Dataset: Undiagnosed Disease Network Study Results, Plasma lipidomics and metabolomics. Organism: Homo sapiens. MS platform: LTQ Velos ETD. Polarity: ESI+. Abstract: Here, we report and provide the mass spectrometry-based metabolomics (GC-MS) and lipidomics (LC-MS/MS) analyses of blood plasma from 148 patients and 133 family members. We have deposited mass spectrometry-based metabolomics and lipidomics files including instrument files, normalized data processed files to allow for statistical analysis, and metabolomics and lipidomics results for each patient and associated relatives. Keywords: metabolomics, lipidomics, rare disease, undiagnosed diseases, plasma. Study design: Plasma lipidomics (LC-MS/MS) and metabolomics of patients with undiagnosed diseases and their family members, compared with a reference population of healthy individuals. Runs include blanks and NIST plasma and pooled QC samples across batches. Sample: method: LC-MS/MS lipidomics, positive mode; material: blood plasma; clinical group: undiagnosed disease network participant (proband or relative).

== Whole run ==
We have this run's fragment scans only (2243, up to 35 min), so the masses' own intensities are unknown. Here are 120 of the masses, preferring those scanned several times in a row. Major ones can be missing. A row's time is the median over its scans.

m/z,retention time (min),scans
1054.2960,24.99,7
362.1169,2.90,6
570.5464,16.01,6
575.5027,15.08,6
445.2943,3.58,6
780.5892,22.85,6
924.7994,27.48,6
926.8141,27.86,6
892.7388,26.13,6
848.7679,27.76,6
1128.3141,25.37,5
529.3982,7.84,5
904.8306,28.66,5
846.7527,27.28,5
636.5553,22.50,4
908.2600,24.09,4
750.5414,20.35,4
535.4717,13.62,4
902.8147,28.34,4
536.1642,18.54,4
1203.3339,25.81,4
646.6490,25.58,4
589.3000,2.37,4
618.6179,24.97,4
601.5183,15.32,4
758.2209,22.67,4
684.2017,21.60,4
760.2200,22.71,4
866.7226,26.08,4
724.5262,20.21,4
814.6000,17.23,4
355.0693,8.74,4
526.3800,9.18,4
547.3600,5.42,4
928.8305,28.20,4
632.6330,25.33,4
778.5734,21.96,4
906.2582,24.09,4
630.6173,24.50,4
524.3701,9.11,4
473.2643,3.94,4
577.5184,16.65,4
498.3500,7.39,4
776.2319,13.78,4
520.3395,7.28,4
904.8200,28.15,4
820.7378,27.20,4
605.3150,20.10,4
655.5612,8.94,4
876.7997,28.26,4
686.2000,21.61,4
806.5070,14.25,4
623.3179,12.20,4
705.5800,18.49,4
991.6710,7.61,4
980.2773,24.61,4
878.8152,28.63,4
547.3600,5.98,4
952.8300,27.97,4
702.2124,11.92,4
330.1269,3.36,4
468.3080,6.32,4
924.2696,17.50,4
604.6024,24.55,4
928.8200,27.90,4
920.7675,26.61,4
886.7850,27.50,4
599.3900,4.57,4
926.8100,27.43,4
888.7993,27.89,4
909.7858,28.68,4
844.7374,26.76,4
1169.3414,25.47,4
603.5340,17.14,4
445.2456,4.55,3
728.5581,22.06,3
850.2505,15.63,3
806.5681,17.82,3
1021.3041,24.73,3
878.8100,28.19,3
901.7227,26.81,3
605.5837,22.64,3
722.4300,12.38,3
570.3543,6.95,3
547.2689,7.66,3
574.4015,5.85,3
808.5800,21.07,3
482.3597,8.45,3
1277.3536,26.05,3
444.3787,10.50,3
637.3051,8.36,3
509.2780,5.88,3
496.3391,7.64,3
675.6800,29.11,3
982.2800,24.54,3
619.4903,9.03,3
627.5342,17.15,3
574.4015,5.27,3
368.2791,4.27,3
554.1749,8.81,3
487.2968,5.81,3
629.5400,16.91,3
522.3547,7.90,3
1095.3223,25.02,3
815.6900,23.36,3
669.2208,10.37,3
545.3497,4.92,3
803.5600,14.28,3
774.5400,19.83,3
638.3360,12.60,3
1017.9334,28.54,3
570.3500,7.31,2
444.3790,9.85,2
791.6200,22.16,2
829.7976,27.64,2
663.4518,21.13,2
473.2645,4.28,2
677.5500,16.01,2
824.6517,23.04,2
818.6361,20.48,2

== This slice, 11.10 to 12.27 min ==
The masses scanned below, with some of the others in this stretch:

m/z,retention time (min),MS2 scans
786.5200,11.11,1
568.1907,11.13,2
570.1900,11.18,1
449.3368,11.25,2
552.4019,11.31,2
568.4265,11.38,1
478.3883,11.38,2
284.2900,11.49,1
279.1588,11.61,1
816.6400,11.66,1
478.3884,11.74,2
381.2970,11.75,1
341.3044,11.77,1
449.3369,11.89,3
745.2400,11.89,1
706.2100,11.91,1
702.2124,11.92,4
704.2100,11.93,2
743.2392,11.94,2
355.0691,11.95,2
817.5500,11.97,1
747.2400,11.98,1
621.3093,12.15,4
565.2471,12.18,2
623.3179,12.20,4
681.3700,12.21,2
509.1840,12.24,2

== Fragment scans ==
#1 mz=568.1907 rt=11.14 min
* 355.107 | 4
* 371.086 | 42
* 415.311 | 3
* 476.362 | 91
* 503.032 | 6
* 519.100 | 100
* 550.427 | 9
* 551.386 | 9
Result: Reads as siloxane background ion. This scan alone may not settle the call. (p = 0.93)

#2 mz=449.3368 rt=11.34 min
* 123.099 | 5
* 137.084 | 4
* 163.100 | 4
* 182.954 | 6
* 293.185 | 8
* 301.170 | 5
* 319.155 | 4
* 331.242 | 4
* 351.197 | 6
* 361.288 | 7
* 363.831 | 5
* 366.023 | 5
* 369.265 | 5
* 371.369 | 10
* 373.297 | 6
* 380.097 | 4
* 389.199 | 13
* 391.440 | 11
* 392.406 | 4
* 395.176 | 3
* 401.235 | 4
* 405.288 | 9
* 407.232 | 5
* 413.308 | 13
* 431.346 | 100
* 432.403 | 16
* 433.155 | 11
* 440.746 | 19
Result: Ion formula probably C26H45N2O4+. This scan alone may not settle the call. Much of the strong signal is not assigned to this ion.

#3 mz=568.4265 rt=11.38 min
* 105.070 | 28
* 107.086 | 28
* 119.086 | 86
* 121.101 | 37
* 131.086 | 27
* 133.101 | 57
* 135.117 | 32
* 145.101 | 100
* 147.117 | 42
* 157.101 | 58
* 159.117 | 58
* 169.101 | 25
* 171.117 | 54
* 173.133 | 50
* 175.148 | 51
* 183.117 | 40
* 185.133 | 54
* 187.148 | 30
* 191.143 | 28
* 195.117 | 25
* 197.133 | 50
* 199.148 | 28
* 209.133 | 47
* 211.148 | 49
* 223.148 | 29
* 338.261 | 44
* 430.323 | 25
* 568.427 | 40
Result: Tentative formulas, best first: C36H59NO2P+, score 0.15. Fragments with one fitting formula: 173.133 C13H17+, 171.117 C13H15+, 169.101 C13H13+, 159.117 C12H15+, 157.101 C12H13+, 147.117 C11H15+, 145.101 C11H13+, 135.117 C10H15+, 133.101 C10H13+, 131.086 C10H11+, 121.101 C9H13+, 119.086 C9H11+, 107.086 C8H11+, 105.070 C8H9+.

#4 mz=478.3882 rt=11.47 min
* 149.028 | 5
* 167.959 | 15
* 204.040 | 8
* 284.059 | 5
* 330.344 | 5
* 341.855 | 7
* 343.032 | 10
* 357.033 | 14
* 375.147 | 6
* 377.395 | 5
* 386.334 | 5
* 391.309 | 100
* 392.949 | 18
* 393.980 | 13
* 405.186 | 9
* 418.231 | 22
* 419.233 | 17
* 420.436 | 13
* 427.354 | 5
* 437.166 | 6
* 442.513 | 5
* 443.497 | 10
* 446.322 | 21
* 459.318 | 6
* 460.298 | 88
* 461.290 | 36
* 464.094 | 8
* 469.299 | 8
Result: Ion formula probably C29H52NO4+. Much of the strong signal is not assigned to this ion.

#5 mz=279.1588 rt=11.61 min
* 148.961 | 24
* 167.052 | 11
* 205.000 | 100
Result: Ion formula probably C16H23O4+. Much of the strong signal is not assigned to this ion.

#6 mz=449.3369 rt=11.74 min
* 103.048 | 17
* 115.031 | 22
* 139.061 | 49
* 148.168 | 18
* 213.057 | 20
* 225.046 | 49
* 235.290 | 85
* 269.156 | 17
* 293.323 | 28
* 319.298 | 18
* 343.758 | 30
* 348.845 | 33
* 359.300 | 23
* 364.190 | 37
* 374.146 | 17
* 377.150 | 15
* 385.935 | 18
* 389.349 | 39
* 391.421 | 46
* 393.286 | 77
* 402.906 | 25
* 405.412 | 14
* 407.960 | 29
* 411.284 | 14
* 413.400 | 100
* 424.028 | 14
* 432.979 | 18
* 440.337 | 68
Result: Ion formula C26H45N2O4+; adduct and structure open. This scan alone may not settle the call. Much of the strong signal is not assigned to this ion.

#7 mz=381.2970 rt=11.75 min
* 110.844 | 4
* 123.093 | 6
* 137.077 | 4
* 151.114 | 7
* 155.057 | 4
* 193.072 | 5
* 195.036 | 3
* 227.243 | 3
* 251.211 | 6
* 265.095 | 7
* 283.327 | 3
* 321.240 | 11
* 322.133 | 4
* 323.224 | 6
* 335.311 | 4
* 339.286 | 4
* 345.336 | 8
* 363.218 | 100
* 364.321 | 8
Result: Ion formula probably C21H42NaO4+. Another ion of the same compound would help confirm this. Much of the strong signal is not assigned to this ion.

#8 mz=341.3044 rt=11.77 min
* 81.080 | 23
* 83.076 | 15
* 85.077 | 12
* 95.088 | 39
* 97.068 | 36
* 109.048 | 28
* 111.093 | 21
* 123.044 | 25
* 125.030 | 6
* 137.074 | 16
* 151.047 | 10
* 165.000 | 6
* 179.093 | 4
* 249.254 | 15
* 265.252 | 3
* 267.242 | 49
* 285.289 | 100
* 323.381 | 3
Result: Ion formula C21H41O3+; adduct and structure open. This scan alone may not settle the call. Much of the strong signal is not assigned to this ion.

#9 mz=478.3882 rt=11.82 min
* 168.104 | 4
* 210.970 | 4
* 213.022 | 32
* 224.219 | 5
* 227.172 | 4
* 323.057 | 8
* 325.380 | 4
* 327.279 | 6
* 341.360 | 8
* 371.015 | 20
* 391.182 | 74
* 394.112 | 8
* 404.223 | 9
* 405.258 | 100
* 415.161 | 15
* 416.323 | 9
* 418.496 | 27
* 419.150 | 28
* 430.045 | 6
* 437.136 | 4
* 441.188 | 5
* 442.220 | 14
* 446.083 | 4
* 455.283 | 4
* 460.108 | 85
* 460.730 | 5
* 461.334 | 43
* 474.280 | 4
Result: Ion formula probably C29H52NO4+. This scan alone may not settle the call. Much of the strong signal is not assigned to this ion.

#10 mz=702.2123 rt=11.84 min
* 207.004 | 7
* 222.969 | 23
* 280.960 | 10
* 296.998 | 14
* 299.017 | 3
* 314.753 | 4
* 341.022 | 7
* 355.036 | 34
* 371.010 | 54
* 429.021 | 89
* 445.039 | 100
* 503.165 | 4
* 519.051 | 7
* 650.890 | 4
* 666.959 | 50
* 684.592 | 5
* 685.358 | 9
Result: Reads as siloxane background ion. This scan alone may not settle the call. (p = 0.93)

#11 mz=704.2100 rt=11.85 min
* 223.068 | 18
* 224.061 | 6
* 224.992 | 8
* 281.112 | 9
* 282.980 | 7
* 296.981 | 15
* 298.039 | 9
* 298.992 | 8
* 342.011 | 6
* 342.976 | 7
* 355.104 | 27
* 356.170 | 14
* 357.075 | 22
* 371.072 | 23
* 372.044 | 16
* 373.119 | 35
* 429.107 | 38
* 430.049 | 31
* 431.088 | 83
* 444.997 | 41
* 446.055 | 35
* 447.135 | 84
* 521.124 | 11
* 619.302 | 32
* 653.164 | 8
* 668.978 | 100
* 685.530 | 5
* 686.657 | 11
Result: Reads as siloxane background ion. This scan alone may not settle the call. (p = 0.93)

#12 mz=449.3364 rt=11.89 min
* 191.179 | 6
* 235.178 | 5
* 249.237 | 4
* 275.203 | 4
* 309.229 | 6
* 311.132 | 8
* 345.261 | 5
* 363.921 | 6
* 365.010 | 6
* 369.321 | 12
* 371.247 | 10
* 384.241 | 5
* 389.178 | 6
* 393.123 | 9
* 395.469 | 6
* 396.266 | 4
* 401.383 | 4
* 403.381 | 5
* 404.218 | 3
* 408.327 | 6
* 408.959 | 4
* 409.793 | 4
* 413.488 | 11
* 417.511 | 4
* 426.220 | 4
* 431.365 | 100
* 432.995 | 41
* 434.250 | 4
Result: Ion formula probably C26H45N2O4+. This scan alone may not settle the call. Much of the strong signal is not assigned to this ion.

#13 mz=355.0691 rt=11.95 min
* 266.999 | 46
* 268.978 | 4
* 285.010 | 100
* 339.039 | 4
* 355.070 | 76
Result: Reads as siloxane background ion. (p = 0.95)

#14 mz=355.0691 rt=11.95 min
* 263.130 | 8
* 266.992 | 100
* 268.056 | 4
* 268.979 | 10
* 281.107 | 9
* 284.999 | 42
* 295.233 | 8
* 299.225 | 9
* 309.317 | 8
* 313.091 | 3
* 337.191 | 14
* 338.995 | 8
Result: Reads as siloxane background ion. This scan alone may not settle the call. (p = 0.93)

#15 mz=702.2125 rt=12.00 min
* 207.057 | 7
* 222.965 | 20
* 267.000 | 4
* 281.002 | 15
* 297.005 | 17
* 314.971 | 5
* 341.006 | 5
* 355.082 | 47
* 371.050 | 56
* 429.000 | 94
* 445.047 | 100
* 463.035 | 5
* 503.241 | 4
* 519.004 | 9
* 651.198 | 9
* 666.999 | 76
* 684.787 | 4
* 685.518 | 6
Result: Reads as siloxane background ion. This scan alone may not settle the call. (p = 0.93)

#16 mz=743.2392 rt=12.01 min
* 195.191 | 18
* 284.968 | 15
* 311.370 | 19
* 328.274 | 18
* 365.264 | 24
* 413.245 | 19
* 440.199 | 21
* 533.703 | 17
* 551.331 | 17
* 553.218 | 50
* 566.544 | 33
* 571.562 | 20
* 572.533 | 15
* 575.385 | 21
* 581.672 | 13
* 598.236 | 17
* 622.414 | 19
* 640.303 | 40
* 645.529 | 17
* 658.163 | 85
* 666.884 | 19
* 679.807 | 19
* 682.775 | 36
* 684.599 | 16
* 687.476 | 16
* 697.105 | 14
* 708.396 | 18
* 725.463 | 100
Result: Ion formula probably C33H43O19+. This scan alone may not settle the call. Much of the strong signal is not assigned to this ion.

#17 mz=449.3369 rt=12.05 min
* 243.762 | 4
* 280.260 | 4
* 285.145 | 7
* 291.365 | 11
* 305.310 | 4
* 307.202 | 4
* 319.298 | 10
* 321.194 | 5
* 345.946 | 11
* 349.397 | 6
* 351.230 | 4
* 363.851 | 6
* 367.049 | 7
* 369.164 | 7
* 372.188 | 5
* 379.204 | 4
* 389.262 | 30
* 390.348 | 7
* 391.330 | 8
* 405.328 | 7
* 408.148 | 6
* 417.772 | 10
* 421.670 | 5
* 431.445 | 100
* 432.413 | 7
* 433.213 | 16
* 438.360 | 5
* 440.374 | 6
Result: Ion formula probably C26H45N2O4+. This scan alone may not settle the call. Much of the strong signal is not assigned to this ion.

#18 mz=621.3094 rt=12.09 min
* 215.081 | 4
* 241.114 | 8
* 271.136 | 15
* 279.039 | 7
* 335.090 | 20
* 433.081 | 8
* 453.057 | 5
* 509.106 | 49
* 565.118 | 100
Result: Ion formula C33H51O7P2+; adduct and structure open. This scan alone may not settle the call. Much of the strong signal is not assigned to this ion.

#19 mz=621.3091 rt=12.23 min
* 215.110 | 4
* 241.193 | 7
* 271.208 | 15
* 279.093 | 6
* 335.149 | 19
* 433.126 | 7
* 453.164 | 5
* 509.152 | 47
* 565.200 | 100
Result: Ion formula C33H51O7P2+; adduct and structure open. This scan alone may not settle the call. Much of the strong signal is not assigned to this ion.

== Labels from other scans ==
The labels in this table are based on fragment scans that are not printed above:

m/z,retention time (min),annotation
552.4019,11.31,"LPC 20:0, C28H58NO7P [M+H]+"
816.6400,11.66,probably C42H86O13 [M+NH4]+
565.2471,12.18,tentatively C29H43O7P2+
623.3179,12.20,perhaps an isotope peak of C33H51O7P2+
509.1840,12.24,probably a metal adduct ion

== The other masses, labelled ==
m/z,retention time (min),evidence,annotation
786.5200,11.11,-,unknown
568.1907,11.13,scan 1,probably a siloxane background ion
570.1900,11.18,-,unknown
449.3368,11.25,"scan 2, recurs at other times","tentatively C26H45N2O4+ (the spectrum may be mixed) (perhaps background, or a peak's tail)"
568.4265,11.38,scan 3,unknown
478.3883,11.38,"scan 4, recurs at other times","tentatively C29H52NO4+ (the spectrum may be mixed) (perhaps background, or a peak's tail)"
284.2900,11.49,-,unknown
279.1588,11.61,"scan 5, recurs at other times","tentatively C16H23O4+ (the spectrum may be mixed) (perhaps background, or a peak's tail)"
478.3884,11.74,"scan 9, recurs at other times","tentatively C29H52NO4+ (the spectrum may be mixed) (perhaps background, or a peak's tail)"
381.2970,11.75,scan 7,tentatively C21H42NaO4+ (the spectrum may be mixed)
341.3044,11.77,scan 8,probably C21H41O3+ (the spectrum may be mixed)
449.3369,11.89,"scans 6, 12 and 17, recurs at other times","probably C26H45N2O4+ (the spectrum may be mixed) (perhaps background, or a peak's tail)"
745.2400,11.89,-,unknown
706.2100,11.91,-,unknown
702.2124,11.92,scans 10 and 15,probably a siloxane background ion
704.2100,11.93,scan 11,probably a siloxane background ion
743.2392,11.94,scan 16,tentatively C33H43O19+ (the spectrum may be mixed)
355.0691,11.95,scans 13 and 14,probably a siloxane background ion
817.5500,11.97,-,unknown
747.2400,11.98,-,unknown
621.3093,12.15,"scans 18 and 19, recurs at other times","probably C33H51O7P2+ (the spectrum may be mixed) (perhaps background, or a peak's tail)"
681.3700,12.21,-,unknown